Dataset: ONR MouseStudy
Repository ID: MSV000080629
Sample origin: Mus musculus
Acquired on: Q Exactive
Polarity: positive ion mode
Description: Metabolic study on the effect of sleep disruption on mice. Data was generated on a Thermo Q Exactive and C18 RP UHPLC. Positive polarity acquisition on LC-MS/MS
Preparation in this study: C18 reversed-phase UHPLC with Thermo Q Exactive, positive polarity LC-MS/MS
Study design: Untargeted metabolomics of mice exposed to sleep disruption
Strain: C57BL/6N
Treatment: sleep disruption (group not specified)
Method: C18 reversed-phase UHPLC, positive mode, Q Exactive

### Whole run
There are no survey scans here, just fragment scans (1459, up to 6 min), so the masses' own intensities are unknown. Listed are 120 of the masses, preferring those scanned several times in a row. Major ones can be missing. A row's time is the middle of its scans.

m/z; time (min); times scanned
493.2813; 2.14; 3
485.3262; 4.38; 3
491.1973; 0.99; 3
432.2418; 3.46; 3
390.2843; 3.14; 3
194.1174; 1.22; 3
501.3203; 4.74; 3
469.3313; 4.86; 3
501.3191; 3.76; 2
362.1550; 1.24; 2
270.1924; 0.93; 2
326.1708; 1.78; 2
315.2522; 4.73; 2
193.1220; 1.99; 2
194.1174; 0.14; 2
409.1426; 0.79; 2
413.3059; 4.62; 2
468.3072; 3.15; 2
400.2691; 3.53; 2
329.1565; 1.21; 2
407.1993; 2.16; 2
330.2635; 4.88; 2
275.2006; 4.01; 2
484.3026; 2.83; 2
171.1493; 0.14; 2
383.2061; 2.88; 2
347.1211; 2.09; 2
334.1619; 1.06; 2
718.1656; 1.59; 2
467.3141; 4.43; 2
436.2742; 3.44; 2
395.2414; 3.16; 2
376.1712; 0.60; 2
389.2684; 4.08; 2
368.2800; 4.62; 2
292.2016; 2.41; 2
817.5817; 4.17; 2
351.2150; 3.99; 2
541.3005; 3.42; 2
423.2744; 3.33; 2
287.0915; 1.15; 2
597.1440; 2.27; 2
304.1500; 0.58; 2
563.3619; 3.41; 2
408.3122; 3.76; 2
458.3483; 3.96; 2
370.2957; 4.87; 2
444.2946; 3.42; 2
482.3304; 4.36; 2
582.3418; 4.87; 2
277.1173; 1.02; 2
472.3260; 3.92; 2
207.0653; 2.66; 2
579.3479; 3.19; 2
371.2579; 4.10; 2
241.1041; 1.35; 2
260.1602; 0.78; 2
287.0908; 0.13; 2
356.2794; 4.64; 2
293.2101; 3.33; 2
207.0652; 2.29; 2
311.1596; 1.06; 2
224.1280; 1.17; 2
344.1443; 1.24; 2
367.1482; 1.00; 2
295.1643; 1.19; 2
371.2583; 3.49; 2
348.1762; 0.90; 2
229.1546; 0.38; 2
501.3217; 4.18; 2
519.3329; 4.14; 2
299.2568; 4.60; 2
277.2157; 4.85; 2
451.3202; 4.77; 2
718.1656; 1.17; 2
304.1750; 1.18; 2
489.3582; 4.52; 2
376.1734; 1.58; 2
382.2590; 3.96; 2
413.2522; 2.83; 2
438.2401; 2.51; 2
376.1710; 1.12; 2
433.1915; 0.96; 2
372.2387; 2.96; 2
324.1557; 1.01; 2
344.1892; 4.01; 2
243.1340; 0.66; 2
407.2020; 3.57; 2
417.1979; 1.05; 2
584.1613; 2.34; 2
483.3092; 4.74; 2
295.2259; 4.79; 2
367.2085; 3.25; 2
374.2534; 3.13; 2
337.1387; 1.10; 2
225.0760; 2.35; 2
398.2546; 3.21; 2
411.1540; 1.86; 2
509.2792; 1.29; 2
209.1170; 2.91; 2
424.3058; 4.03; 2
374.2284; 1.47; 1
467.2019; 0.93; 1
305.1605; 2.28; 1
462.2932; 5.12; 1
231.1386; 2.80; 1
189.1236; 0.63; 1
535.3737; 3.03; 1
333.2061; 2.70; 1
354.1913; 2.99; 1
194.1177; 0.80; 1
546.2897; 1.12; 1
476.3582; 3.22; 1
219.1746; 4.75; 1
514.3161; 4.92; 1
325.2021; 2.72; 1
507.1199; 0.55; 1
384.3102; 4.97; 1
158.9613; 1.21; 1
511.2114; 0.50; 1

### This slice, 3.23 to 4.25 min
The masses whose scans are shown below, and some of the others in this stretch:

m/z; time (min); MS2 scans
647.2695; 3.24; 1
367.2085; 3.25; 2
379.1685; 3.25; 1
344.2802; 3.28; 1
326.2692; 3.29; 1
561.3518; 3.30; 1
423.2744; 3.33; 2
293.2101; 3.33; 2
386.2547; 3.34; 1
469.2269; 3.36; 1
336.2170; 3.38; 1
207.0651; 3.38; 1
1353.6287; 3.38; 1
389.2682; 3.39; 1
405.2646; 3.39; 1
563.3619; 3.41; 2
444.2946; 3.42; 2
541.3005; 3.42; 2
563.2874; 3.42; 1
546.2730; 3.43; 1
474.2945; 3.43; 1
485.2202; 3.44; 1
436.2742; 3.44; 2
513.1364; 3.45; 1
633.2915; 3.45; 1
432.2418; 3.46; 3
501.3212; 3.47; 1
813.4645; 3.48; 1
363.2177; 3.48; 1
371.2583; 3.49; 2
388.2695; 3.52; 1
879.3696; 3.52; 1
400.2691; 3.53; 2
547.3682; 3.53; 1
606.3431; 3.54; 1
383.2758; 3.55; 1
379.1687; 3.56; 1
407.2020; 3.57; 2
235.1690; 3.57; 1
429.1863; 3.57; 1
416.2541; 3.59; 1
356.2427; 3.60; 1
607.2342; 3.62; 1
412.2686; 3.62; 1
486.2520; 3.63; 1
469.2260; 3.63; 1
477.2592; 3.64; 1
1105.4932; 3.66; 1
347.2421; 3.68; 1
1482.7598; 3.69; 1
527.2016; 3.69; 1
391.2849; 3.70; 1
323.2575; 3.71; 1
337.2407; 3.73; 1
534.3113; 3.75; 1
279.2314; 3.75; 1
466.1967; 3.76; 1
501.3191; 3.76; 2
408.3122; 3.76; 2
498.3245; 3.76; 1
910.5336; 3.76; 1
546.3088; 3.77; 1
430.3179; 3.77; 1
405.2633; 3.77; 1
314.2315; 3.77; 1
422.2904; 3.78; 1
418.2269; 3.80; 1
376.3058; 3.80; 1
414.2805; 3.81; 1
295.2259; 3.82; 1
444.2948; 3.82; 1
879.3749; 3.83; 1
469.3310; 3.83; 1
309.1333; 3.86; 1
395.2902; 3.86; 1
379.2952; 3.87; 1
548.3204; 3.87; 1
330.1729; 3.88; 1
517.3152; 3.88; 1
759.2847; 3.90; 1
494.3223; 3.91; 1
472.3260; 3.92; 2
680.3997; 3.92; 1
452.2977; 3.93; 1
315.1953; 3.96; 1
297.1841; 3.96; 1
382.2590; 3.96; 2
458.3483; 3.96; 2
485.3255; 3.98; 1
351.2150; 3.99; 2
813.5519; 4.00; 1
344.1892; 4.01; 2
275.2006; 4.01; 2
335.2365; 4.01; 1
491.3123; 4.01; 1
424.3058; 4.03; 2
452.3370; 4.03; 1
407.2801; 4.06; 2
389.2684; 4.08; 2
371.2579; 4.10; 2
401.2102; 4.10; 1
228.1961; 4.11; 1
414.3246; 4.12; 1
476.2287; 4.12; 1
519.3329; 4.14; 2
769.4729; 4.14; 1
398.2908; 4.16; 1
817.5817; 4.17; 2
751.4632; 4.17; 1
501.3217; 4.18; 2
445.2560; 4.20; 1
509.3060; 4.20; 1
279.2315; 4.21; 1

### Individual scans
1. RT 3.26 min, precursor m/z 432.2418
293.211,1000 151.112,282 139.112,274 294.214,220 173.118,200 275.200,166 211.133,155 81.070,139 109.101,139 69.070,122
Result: Best ion formula, uncertain: C21H38NO6S+. (p = 0.74).
Peak formulas, by exact mass:
- 69.070 C5H9+
- 81.070 C6H9+
- 109.101 C8H13+
- 139.112 C9H15O+
- 151.112 C10H15O+
- 173.118 C9H17O3+
- 211.133 C12H19O3+
- 275.200 C18H27O2+
- 293.211 C18H29O3+

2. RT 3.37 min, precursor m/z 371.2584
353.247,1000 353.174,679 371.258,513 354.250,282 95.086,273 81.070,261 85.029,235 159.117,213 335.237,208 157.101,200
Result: C24H35O3+; most likely C24H38O5 as [M+H-2H2O]+. No structure assigned. (p = 0.82). Class: Steroids and steroid derivatives.
Peak formulas, by exact mass:
- 81.070 C6H9+
- 85.029 C4H5O2+
- 95.086 C7H11+
- 157.101 C12H13+
- 159.117 C12H15+
- 335.237 C24H31O+
- 353.247 C24H33O2+
- 371.258 precursor

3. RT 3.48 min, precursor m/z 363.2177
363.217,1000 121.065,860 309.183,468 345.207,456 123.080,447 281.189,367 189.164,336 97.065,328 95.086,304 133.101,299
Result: C21H31O5+; most likely C21H30O5 as [M+H]+. No structure assigned. (p = 0.95). Class: Steroids and steroid derivatives.
Candidates for C21H30O5 [M+H]+, with the chance of each:
- Hydrocortisone, CC12CCC(=O)C=C1CCC1C2C(O)CC2(C)C1CCC2(O)C(=O)CO: 13%
- 6-Hydroxycorticosterone, CC12CCC(=O)C=C1C(O)CC1C2C(O)CC2(C)C(C(=O)CO)CCC12: 7%
- CC12CCC(=O)C=C1CCC1C2C(O)CC2(C=O)C(C(O)CO)CCC12: 6%
- CC12CCC(=O)C=C1CCC1C2C(O)CC2(C)C(C(=O)C(O)O)CCC12: 5%
- none of these: 69%
Peak formulas, by exact mass:
- 95.086 C7H11+
- 97.065 C6H9O+
- 121.065 C8H9O+
- 123.080 C8H11O+
- 133.101 C10H13+
- 189.164 C14H21+
- 281.189 C20H25O+
- 309.183 C21H25O2+
- 345.207 C21H29O4+
- 363.217 precursor

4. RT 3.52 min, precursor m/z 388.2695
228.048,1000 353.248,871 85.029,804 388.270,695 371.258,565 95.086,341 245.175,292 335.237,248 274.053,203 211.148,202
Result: acylcarnitine; CAR 13:1;O2; C20H37NO6; [M+H]+.
Peak formulas, by exact mass:
- 85.029 C4H5O2+
- 95.086 C7H11+
- 211.148 C16H19+
- 245.175 C13H25O4+
- 388.270 precursor

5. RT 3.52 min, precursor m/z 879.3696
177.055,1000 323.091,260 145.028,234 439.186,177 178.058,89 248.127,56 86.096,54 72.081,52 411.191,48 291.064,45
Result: Fragments with one fitting formula: 86.096 C5H12N+, 72.081 C4H10N+.

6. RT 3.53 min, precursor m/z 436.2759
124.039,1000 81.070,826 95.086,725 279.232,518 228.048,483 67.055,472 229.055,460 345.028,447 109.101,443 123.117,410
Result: Fragments with one fitting formula: 123.117 C9H15+, 109.101 C8H13+, 95.086 C7H11+, 81.070 C6H9+, 67.055 C5H7+.

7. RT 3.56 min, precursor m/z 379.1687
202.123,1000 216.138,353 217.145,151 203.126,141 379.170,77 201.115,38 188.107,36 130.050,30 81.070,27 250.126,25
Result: Tentative formulas, best first: C19H27N2O4S+ 0.21.

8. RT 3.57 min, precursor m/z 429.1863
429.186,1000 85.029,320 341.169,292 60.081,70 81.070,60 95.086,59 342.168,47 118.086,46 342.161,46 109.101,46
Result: C18H34N2NaO4S2+; most likely C18H34N2O4S2 as [M+Na]+. No structure assigned. (p = 0.81). Class: Carboxylic acids and derivatives. This ion alone may not settle the call.
Peak formulas, by exact mass:
- 60.081 C3H10N+
- 81.070 C6H9+
- 85.029 C4H5O2+
- 95.086 C7H11+
- 109.101 C8H13+
- 118.086 C5H12NO2+
- 429.186 precursor

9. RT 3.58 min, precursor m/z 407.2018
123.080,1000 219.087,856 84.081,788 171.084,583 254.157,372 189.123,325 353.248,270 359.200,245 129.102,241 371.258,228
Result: Comes out with scan 8, and the two masses fit one molecule, C18H34N2O4S2, as [M+Na]+ there and [M+H]+ here. The ion is then C18H35N2O4S2+.
Candidates for C18H34N2O4S2 [M+H]+, with the chance of each:
- CSCCC(CCCCC(=O)NCCCCC(NC(C)=O)C(=O)O)SC (in silico): 12%
- none of these: 88%
Peak formulas, by exact mass:
- 84.081 C5H10N+
- 123.080 C8H11O+
- 129.102 C6H13N2O+
- 171.084 C9H15OS+
- 189.123 C8H17N2O3+
- 219.087 C10H19OS2+
- 254.157 C14H24NOS+
- 359.200 C17H31N2O4S+

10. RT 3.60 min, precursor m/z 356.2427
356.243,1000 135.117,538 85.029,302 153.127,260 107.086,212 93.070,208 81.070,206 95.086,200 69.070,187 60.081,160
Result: Fragments are those of a acylcarnitine. Mass fits CAR 12:2;O, C19H33NO5, as [M+H]+. Only the carbons, unsaturation and extra oxygens of the chain are known.
Peak formulas, by exact mass:
- 60.081 C3H10N+
- 69.070 C5H9+
- 81.070 C6H9+
- 85.029 C4H5O2+
- 93.070 C7H9+
- 95.086 C7H11+
- 107.086 C8H11+
- 135.117 C10H15+
- 153.127 C10H17O+
- 356.243 precursor

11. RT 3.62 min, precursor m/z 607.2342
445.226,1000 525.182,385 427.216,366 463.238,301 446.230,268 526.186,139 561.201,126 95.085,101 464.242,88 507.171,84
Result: Fragments with one fitting formula: 95.085 C7H11+.

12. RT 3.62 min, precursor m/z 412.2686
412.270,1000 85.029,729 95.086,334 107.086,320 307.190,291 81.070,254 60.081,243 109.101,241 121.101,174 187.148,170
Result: acylcarnitine; CAR 15:3;O2; C22H37NO6; [M+H]+.
Peak formulas, by exact mass:
- 60.081 C3H10N+
- 81.070 C6H9+
- 85.029 C4H5O2+
- 95.086 C7H11+
- 107.086 C8H11+
- 109.101 C8H13+
- 187.148 C14H19+
- 307.190 C18H27O4+
- 412.270 precursor

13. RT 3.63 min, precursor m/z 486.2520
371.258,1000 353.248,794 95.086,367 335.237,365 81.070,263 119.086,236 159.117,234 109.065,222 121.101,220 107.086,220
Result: Best ion formula, uncertain: C24H40NO7S+. (p = 0.76). Class: Steroids and steroid derivatives.
Peak formulas, by exact mass:
- 81.070 C6H9+
- 95.086 C7H11+
- 107.086 C8H11+
- 109.065 C7H9O+
- 119.086 C9H11+
- 159.117 C12H15+

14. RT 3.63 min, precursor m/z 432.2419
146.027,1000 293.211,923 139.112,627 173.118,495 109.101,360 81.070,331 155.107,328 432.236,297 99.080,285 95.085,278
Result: C21H38NO6S+; most likely C21H37NO6S as [M+H]+. No structure assigned. This scan alone may not settle the call. (p = 0.73).
Peak formulas, by exact mass:
- 81.070 C6H9+
- 95.085 C7H11+
- 99.080 C6H11O+
- 109.101 C8H13+
- 139.112 C9H15O+
- 146.027 C5H8NO2S+
- 155.107 C9H15O2+
- 173.118 C9H17O3+
- 293.211 C18H29O3+
- 432.236 precursor

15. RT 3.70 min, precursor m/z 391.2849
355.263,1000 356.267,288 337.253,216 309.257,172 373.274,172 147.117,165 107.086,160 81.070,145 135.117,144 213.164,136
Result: Likely 12-Ketolithocholic acid, CC(CCC(=O)O)C1CCC2C3CCC4CC(O)CCC4(C)C3CC(=O)C12C or a close isomer (C24H38O4, [M+H]+). (p = 0.81). Class: Steroids and steroid derivatives.
Candidates for C24H38O4 [M+H]+, with the chance of each:
- 12-Ketolithocholic acid, CC(CCC(=O)O)C1CCC2C3CCC4CC(O)CCC4(C)C3CC(=O)C12C: 29%
- CC(CCC(=O)O)C1CCC2C3CCC4CCCCC4(C)C3C(=O)C(O)C12C: 7%
- 3beta-Hydroxy-11-oxo-5beta-cholan-24-oic Acid, CC(CCC(=O)O)C1CCC2C3CCC4CC(O)CCC4(C)C3C(=O)CC12C: 4%
- 3a,7k-chenodeoxy-cholic-acid, CC(CCC(=O)O)C1CCC2C3C(=O)CC4CC(O)CCC4(C)C3CCC12C: 4%
- 7beta-Hydroxy-12-oxo-5beta-cholan-24-oic Acid, CC(CCC(=O)O)C1CCC2C3C(O)CC4CCCCC4(C)C3CC(=O)C12C: 4%
- none of these: 52%
Peak formulas, by exact mass:
- 81.070 C6H9+
- 107.086 C8H11+
- 135.117 C10H15+
- 147.117 C11H15+
- 213.164 C16H21+
- 309.257 C23H33+
- 337.253 C24H33O+
- 355.263 C24H35O2+
- 373.274 C24H37O3+

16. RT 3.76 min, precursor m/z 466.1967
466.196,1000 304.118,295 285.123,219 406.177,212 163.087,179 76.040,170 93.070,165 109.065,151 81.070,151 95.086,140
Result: Best ion formula, uncertain: C25H28N3O6+. This scan alone may not settle the call. (p = 0.77).
Peak formulas, by exact mass:
- 76.040 C2H6NO2+
- 81.070 C6H9+
- 93.070 C7H9+
- 95.086 C7H11+
- 109.065 C7H9O+
- 163.087 C9H11N2O+
- 285.123 C16H17N2O3+
- 304.118 C16H18NO5+
- 406.177 C23H24N3O4+
- 466.196 precursor

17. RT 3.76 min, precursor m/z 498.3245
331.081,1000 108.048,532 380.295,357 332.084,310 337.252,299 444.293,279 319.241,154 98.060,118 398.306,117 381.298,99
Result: Precursor loses 3 H2O to 444.293.

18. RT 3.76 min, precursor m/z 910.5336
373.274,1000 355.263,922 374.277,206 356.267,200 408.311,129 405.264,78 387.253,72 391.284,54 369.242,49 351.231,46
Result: Best ion formula, uncertain: C44H80NO18+. This ion alone may not settle the call. (p = 0.68).
Peak formulas, by exact mass:
- 351.231 C24H31O2+
- 355.263 C24H35O2+
- 369.242 C24H33O3+
- 373.274 C24H37O3+
- 387.253 C24H35O4+
- 391.284 C24H39O4+
- 405.264 C24H37O5+
- 408.311 C24H42NO4+

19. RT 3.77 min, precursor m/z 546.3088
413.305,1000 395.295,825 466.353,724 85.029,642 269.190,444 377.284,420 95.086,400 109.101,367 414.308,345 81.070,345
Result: Best ion formula, uncertain: C27H48NO8S+. (p = 0.65).
Peak formulas, by exact mass:
- 81.070 C6H9+
- 85.029 C4H5O2+
- 95.086 C7H11+
- 109.101 C8H13+
- 269.190 C19H25O+
- 466.353 C27H48NO5+

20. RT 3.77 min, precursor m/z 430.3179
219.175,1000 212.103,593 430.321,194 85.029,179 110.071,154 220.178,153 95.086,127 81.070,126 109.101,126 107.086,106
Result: Best ion formula, uncertain: C23H44NO6+. This scan alone may not settle the call. (p = 0.82).
Peak formulas, by exact mass:
- 81.070 C6H9+
- 85.029 C4H5O2+
- 95.086 C7H11+
- 107.086 C8H11+
- 109.101 C8H13+
- 212.103 C11H16O4+•
- 219.175 C15H23O+
- 430.321 precursor

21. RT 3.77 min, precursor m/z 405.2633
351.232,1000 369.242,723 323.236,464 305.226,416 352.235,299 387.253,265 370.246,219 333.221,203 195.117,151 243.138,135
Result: 3a-7,12-diketo-cholanic-acid, C24H36O5, [M+H]+, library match (level 2). SMILES CC(CCC(=O)O)C1CCC2C3C(=O)CC4CC(O)CCC4(C)C3CC(=O)C12C.
Peak formulas, by exact mass:
- 195.117 C15H15+
- 243.138 C16H19O2+
- 305.226 C23H29+
- 323.236 C23H31O+
- 333.221 C24H29O+
- 351.232 C24H31O2+
- 369.242 C24H33O3+
- 387.253 C24H35O4+

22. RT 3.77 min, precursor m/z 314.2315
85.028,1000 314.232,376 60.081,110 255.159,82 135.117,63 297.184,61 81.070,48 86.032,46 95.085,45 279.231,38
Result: [M+H]+ of CAR 10:1, C17H31NO4 (rule-based lipid annotation).
Peak formulas, by exact mass:
- 60.081 C3H10N+
- 81.070 C6H9+
- 85.028 C4H5O2+
- 95.085 C7H11+
- 135.117 C10H15+
- 255.159 C14H23O4+
- 314.232 precursor

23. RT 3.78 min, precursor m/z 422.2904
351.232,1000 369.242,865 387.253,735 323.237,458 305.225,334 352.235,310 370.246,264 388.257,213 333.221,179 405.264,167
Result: Comes out with scan 21, and the two masses fit one molecule, C24H36O5, as [M+H]+ there and [M+NH4]+ here. Tentatively 3a-7,12-diketo-cholanic-acid, CC(CCC(=O)O)C1CCC2C3C(=O)CC4CC(O)CCC4(C)C3CC(=O)C12C or a related isomer (C24H36O5, [M+NH4]+). (p = 0.65). Class: Steroids and steroid derivatives.
Candidates for C24H36O5 [M+NH4]+, with the chance of each:
- 3a-7,12-diketo-cholanic-acid, CC(CCC(=O)O)C1CCC2C3C(=O)CC4CC(O)CCC4(C)C3CC(=O)C12C: 34%
- 3alpha-Hydroxy-1,7-dioxo-5beta-cholan-24-oic Acid, CC(CCC(=O)O)C1CCC2C3C(=O)CC4CC(O)CC(=O)C4(C)C3CCC12C: 5%
- CC(CCC(=O)O)C1CCC2C3CC(=O)C4CC(=O)CCC4(C)C3CC(O)C12C: 3%
- none of these: 58%
Peak formulas, by exact mass:
- 305.225 C23H29+
- 323.237 C23H31O+
- 333.221 C24H29O+
- 351.232 C24H31O2+
- 369.242 C24H33O3+
- 387.253 C24H35O4+
- 405.264 C24H37O5+

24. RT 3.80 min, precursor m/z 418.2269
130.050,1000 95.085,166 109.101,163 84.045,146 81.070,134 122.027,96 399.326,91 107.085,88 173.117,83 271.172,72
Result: Fragments with one fitting formula: 130.050 C5H8NO3+, 109.101 C8H13+, 107.085 C8H11+, 95.085 C7H11+, 84.045 C4H6NO+, 81.070 C6H9+. Tentative formulas, best first: C20H36NO6S+ 0.16.

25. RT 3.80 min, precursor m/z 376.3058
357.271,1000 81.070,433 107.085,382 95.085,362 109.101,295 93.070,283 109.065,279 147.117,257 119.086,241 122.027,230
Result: Best ion formula, uncertain: C20H42NO5+. This scan alone may not settle the call. (p = 0.75).
Peak formulas, by exact mass:
- 81.070 C6H9+
- 93.070 C7H9+
- 95.085 C7H11+
- 107.085 C8H11+
- 109.065 C7H9O+
- 109.101 C8H13+
- 119.086 C9H11+
- 147.117 C11H15+

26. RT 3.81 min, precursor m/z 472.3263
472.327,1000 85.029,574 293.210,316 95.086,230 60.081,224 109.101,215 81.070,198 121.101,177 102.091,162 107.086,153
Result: C25H46NO7+; most likely C25H45NO7 as [M+H]+. No structure assigned. (p = 0.88). Class: Fatty Acyls.
Peak formulas, by exact mass:
- 60.081 C3H10N+
- 81.070 C6H9+
- 85.029 C4H5O2+
- 95.086 C7H11+
- 102.091 C5H12NO+
- 107.086 C8H11+
- 109.101 C8H13+
- 293.210 C18H29O3+
- 472.327 precursor

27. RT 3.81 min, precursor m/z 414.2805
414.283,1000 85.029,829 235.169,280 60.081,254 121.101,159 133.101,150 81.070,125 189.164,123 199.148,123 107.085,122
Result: Fragments with one fitting formula: 133.101 C10H13+, 107.085 C8H11+, 85.029 C4H5O2+, 81.070 C6H9+, 60.081 C3H10N+.

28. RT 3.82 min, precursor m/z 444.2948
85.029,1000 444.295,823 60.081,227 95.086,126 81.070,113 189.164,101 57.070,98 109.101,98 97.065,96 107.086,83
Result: A weak lead: CAR 16:2;O3, C23H41NO7, [M+H]+. (p = 0.83).
Peak formulas, by exact mass:
- 57.070 C4H9+
- 60.081 C3H10N+
- 81.070 C6H9+
- 85.029 C4H5O2+
- 95.086 C7H11+
- 97.065 C6H9O+
- 107.086 C8H11+
- 109.101 C8H13+
- 189.164 C14H21+
- 444.295 precursor

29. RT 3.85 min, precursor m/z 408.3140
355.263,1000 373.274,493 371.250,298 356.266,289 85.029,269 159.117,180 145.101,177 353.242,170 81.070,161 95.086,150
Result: Comes out with scan 15, and together they fit one molecule, C24H38O4, as [M+H]+ there and [M+NH4]+ here. From this scan alone: Tentatively 7alpha-hydroxy-3-oxo-5beta-cholan-24-oate, CC(CCC(=O)O)C1CCC2C3C(O)CC4CC(=O)CCC4(C)C3CCC12C or a related isomer (C24H38O4, [M+NH4]+). (p = 0.66).
Peak formulas, by exact mass:
- 81.070 C6H9+
- 85.029 C4H5O2+
- 95.086 C7H11+
- 145.101 C11H13+
- 159.117 C12H15+
- 355.263 C24H35O2+
- 373.274 C24H37O3+

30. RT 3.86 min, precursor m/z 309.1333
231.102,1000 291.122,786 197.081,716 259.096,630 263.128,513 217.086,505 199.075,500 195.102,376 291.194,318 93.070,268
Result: C16H21O6+; most likely C16H20O6 as [M+H]+. No structure assigned. (p = 0.94). Class: Prenol lipids.
Peak formulas, by exact mass:
- 93.070 C7H9+
- 195.102 C11H15O3+
- 197.081 C10H13O4+
- 199.075 C13H11O2+
- 217.086 C13H13O3+
- 231.102 C14H15O3+
- 259.096 C15H15O4+
- 263.128 C15H19O4+
- 291.122 C16H19O5+

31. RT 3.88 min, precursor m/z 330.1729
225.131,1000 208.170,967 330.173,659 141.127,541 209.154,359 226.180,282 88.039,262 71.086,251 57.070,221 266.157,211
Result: C16H28NO4S+; most likely C16H27NO4S as [M+H]+. No structure assigned. (p = 0.87).
Peak formulas, by exact mass:
- 57.070 C4H9+
- 71.086 C5H11+
- 88.039 C3H6NO2+
- 141.127 C9H17O+
- 208.170 C13H22NO+
- 209.154 C13H21O2+
- 225.131 C13H21OS+
- 226.180 C13H24NO2+
- 266.157 C15H24NOS+
- 330.173 precursor

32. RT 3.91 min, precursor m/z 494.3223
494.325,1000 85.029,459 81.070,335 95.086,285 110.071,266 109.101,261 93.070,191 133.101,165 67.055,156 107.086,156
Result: C26H44N3O6+; most likely C26H43N3O6 as [M+H]+. No structure assigned. (p = 0.82). Class: Carboxylic acids and derivatives. This scan alone may not settle the call.
Candidates for C26H43N3O6 [M+H]+, with the chance of each:
- CC(=O)N(C(=O)CCCCCCCCCCCCCCCCC(=O)O)C(Cc1cnc[nH]1)C(=O)O (in silico): 14%
- none of these: 86%
Peak formulas, by exact mass:
- 67.055 C5H7+
- 81.070 C6H9+
- 85.029 C4H5O2+
- 93.070 C7H9+
- 95.086 C7H11+
- 107.086 C8H11+
- 109.101 C8H13+
- 110.071 C5H8N3+
- 133.101 C10H13+
- 494.325 precursor

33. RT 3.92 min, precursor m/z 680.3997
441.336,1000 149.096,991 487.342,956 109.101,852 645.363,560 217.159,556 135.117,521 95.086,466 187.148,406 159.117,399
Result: Composition C36H58NO11+; not identified further. (p = 0.98).
Peak formulas, by exact mass:
- 95.086 C7H11+
- 109.101 C8H13+
- 135.117 C10H15+
- 149.096 C10H13O+
- 159.117 C12H15+
- 187.148 C14H19+
- 217.159 C15H21O+
- 441.336 C29H45O3+
- 487.342 C30H47O5+
- 645.363 C36H53O10+

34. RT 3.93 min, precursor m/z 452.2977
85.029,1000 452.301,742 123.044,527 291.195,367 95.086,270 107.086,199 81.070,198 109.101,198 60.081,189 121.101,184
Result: Fragments are those of a acylcarnitine. Mass fits CAR 18:4;O2, C25H41NO6, as [M+H]+. Only the carbons, unsaturation and extra oxygens of the chain are known.
Peak formulas, by exact mass:
- 60.081 C3H10N+
- 81.070 C6H9+
- 85.029 C4H5O2+
- 95.086 C7H11+
- 107.086 C8H11+
- 109.101 C8H13+
- 123.044 C7H7O2+
- 291.195 C18H27O3+
- 452.301 precursor

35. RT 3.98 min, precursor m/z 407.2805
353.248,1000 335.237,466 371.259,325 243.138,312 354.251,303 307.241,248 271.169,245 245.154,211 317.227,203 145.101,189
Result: C24H38O5, seen as [M+H]+. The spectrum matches 3-alpha-7-beta-12-keto, CC(CCC(=O)O)C1CCC2C3C(O)CC4CC(O)CCC4(C)C3CC(=O)C12C (MSI level 2).
Peak formulas, by exact mass:
- 145.101 C11H13+
- 245.154 C16H21O2+
- 307.241 C23H31+
- 317.227 C24H29+
- 335.237 C24H31O+
- 353.248 C24H33O2+
- 371.259 C24H35O3+

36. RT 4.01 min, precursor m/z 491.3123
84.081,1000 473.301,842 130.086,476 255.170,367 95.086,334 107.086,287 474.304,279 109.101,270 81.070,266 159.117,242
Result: Composition C27H43N2O6+; not identified further. (p = 0.98).
Peak formulas, by exact mass:
- 81.070 C6H9+
- 84.081 C5H10N+
- 95.086 C7H11+
- 107.086 C8H11+
- 109.101 C8H13+
- 130.086 C6H12NO2+
- 159.117 C12H15+
- 255.170 C13H23N2O3+
- 473.301 C27H41N2O5+

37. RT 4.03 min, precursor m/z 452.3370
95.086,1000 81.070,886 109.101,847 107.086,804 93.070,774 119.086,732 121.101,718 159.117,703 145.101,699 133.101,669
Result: acylcarnitine; CAR 19:3;O; C26H45NO5; [M+H]+.
Peak formulas, by exact mass:
- 81.070 C6H9+
- 93.070 C7H9+
- 95.086 C7H11+
- 107.086 C8H11+
- 109.101 C8H13+
- 119.086 C9H11+
- 133.101 C10H13+
- 145.101 C11H13+
- 159.117 C12H15+

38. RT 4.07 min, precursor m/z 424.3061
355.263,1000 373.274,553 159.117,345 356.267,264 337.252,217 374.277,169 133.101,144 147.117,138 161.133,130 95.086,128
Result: Elutes with scan 35, and together they fit one molecule, C24H38O5, as [M+H]+ there and [M+NH4]+ here. So this ion is probably C24H42NO5+.

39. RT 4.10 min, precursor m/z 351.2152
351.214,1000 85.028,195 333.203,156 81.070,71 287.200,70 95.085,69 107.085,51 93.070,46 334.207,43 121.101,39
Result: Best ion formula, uncertain: C20H31O5+. (p = 0.69).
Peak formulas, by exact mass:
- 81.070 C6H9+
- 85.028 C4H5O2+
- 93.070 C7H9+
- 95.085 C7H11+
- 107.085 C8H11+
- 287.200 C19H27O2+
- 351.214 precursor

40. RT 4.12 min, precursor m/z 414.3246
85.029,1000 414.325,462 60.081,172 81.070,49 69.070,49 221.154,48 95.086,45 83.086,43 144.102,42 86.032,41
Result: C23H44NO5+; most likely C23H43NO5 as [M+H]+. No structure assigned. (p = 0.92).
Peak formulas, by exact mass:
- 60.081 C3H10N+
- 69.070 C5H9+
- 81.070 C6H9+
- 83.086 C6H11+
- 85.029 C4H5O2+
- 95.086 C7H11+
- 144.102 C7H14NO2+
- 221.154 C14H21O2+
- 414.325 precursor

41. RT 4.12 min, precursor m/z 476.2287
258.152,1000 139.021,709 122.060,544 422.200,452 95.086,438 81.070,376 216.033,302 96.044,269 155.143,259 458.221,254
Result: Precursor loses H2O to 458.221. Fragments with one fitting formula: 95.086 C7H11+, 81.070 C6H9+. Tentative formulas, best first: C22H38NO8S+ 0.12; C20H39NNaO8S+ 0.09.

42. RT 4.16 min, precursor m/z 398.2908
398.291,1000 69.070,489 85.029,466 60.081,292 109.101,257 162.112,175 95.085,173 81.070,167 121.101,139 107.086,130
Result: Level 3: CAR 15:2;O | C22H39NO5 | [M+H]+. Only the carbons, unsaturation and extra oxygens of the chain are known.
Peak formulas, by exact mass:
- 60.081 C3H10N+
- 69.070 C5H9+
- 81.070 C6H9+
- 85.029 C4H5O2+
- 95.085 C7H11+
- 107.086 C8H11+
- 109.101 C8H13+
- 162.112 C7H16NO3+
- 398.291 precursor

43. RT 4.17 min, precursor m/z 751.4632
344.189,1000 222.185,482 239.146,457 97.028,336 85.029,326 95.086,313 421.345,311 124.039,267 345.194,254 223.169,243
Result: Fragments with one fitting formula: 95.086 C7H11+, 85.029 C4H5O2+.

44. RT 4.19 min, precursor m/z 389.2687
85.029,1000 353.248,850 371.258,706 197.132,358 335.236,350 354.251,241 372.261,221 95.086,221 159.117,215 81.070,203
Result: This mass peaks at the same time as that of scan 35, and together they fit one molecule, C24H38O5, as [M+H]+ there and [M+H-H2O]+ here. So this ion is probably C24H37O4+.
Peak formulas, by exact mass:
- 81.070 C6H9+
- 85.029 C4H5O2+
- 95.086 C7H11+
- 159.117 C12H15+
- 197.132 C15H17+
- 335.236 C24H31O+
- 353.248 C24H33O2+
- 371.258 C24H35O3+

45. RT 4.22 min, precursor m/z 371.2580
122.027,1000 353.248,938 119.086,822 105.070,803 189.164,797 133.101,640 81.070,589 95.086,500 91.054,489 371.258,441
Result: This mass peaks at the same time as that of scan 35, and the two masses fit one molecule, C24H38O5, as [M+H]+ there and [M+H-2H2O]+ here. So this ion is probably C24H35O3+.
Candidates for C24H34O3 [M+H]+, with the chance of each:
- 3-oxochola-4,6-dien-24-oate, CC(CCC(=O)O)C1CCC2C3C=CC4=CC(=O)CCC4(C)C3CCC12C: 15%
- none of these: 85%
Peak formulas, by exact mass:
- 81.070 C6H9+
- 91.054 C7H7+
- 95.086 C7H11+
- 105.070 C8H9+
- 119.086 C9H11+
- 133.101 C10H13+
- 189.164 C14H21+
- 353.248 C24H33O2+
- 371.258 precursor

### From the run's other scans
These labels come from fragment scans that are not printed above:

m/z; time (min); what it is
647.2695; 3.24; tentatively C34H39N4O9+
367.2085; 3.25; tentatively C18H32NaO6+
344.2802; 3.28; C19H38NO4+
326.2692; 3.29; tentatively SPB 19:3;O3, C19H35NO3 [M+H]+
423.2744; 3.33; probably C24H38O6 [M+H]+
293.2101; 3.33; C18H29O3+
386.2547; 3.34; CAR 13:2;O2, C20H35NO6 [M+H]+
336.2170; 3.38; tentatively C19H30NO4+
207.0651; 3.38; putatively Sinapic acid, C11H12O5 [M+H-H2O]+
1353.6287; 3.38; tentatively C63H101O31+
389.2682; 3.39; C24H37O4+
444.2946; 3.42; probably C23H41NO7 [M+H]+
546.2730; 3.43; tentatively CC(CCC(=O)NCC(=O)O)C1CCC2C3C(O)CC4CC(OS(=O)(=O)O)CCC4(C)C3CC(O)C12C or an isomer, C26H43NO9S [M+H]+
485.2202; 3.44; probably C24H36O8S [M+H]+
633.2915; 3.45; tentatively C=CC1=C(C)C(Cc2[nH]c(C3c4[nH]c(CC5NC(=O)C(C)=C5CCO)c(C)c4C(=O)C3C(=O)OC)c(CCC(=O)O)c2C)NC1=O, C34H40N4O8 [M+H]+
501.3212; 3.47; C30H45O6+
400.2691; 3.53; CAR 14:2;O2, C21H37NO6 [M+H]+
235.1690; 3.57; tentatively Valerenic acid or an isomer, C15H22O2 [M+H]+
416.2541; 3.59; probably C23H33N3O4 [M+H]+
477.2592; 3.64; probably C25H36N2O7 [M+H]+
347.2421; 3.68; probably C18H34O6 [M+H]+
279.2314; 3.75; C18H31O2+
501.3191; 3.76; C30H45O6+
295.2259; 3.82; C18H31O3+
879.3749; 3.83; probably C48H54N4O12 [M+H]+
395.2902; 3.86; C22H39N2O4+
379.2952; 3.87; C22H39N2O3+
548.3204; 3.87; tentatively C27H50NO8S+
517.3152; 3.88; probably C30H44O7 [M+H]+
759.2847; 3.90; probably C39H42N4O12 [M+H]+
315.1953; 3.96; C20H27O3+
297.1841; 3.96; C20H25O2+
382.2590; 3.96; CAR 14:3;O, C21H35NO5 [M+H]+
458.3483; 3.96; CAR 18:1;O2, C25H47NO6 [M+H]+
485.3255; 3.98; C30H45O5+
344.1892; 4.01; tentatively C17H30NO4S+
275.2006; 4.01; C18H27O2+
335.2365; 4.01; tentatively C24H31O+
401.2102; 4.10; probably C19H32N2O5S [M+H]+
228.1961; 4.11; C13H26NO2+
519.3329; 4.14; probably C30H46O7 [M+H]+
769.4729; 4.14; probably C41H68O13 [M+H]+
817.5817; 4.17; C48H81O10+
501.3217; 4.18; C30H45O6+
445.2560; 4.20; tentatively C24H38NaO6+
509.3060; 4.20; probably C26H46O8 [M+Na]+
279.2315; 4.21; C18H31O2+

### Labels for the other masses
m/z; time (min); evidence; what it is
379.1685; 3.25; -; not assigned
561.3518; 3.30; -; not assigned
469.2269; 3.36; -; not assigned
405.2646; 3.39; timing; probably [M+H-H2O]+ of the molecule that gives 423.2744 (C24H38O6)
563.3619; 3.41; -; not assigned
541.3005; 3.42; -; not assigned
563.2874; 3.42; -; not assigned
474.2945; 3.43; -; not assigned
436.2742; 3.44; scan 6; not assigned
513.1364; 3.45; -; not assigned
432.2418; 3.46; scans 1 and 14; probably C21H37NO6S [M+H]+
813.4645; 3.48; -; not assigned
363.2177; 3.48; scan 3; probably C21H30O5 [M+H]+
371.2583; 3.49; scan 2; probably C24H38O5 [M+H-2H2O]+
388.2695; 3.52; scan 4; CAR 13:1;O2, C20H37NO6 [M+H]+
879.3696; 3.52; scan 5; not assigned
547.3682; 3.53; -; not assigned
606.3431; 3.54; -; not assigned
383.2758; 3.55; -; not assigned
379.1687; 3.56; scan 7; not assigned
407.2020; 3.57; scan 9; probably C18H34N2O4S2 [M+H]+
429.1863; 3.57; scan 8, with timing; probably [M+Na]+ of the molecule that gives 407.2020 (C18H34N2O4S2)
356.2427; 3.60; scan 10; CAR 12:2;O, C19H33NO5 [M+H]+
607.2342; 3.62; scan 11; not assigned
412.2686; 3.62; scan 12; CAR 15:3;O2, C22H37NO6 [M+H]+
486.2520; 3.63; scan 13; tentatively C24H40NO7S+
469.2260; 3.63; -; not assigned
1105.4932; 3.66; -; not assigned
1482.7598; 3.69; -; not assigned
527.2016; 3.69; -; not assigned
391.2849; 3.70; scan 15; likely 12-Ketolithocholic acid or an isomer, C24H38O4 [M+H]+
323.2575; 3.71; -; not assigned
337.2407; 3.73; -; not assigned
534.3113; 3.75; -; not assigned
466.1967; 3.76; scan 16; tentatively C25H28N3O6+
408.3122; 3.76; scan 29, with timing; tentatively 7alpha-hydroxy-3-oxo-5beta-cholan-24-oate or an isomer, C24H38O4 [M+NH4]+, though it may just be [M+NH4]+ of the molecule that gives 391.2849 (likely 12-Ketolithocholic acid or an isomer)
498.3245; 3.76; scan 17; not assigned
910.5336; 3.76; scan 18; tentatively C44H80NO18+
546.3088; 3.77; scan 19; tentatively C27H48NO8S+
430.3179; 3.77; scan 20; tentatively C23H44NO6+
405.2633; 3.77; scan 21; putatively 3a-7,12-diketo-cholanic-acid, C24H36O5 [M+H]+
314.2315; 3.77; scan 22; CAR 10:1, C17H31NO4 [M+H]+
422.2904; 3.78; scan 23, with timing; probably [M+NH4]+ of the molecule that gives 405.2633 (putatively 3a-7,12-diketo-cholanic-acid)
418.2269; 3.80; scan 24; not assigned
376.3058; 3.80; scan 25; tentatively C20H42NO5+
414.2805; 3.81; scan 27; not assigned
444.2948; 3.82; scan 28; tentatively CAR 16:2;O3, C23H41NO7 [M+H]+
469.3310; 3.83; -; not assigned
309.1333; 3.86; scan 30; probably C16H20O6 [M+H]+
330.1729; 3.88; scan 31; probably C16H27NO4S [M+H]+
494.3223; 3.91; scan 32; probably C26H43N3O6 [M+H]+
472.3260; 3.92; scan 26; probably C25H45NO7 [M+H]+
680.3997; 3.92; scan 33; C36H58NO11+
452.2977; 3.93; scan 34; CAR 18:4;O2, C25H41NO6 [M+H]+
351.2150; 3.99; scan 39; tentatively C20H31O5+
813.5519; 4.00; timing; probably [2M+H]+ of the molecule that gives 407.2801 (putatively 3-alpha-7-beta-12-keto)
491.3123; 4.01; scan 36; C27H43N2O6+
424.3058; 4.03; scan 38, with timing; probably [M+NH4]+ of the molecule that gives 407.2801 (putatively 3-alpha-7-beta-12-keto)
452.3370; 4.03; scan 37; CAR 19:3;O, C26H45NO5 [M+H]+
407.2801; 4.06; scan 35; putatively 3-alpha-7-beta-12-keto, C24H38O5 [M+H]+
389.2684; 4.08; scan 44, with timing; probably [M+H-H2O]+ of the molecule that gives 407.2801 (putatively 3-alpha-7-beta-12-keto)
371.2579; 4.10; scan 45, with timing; probably [M+H-2H2O]+ of the molecule that gives 407.2801 (putatively 3-alpha-7-beta-12-keto)
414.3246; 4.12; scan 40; probably C23H43NO5 [M+H]+
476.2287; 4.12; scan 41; not assigned
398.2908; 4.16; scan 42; CAR 15:2;O, C22H39NO5 [M+H]+
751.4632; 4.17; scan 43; not assigned

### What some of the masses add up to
- At 3.33 min, 2 masses probably come from one molecule, C24H38O6: 423.2744 [M+H]+ and 405.2646 [M+H-H2O]+.
- At 3.57 min, 2 masses probably come from one molecule, C18H34N2O4S2: 407.2020 [M+H]+ and 429.1863 [M+Na]+.
- At 3.77 min, 2 masses probably come from one molecule, putatively 3a-7,12-diketo-cholanic-acid (C24H36O5): 405.2633 [M+H]+ and 422.2904 [M+NH4]+.
- At 4.06 min, 5 masses probably come from one molecule, putatively 3-alpha-7-beta-12-keto (C24H38O5): 407.2801 [M+H]+, 424.3058 [M+NH4]+, 389.2684 [M+H-H2O]+, 371.2579 [M+H-2H2O]+ and 813.5519 [2M+H]+.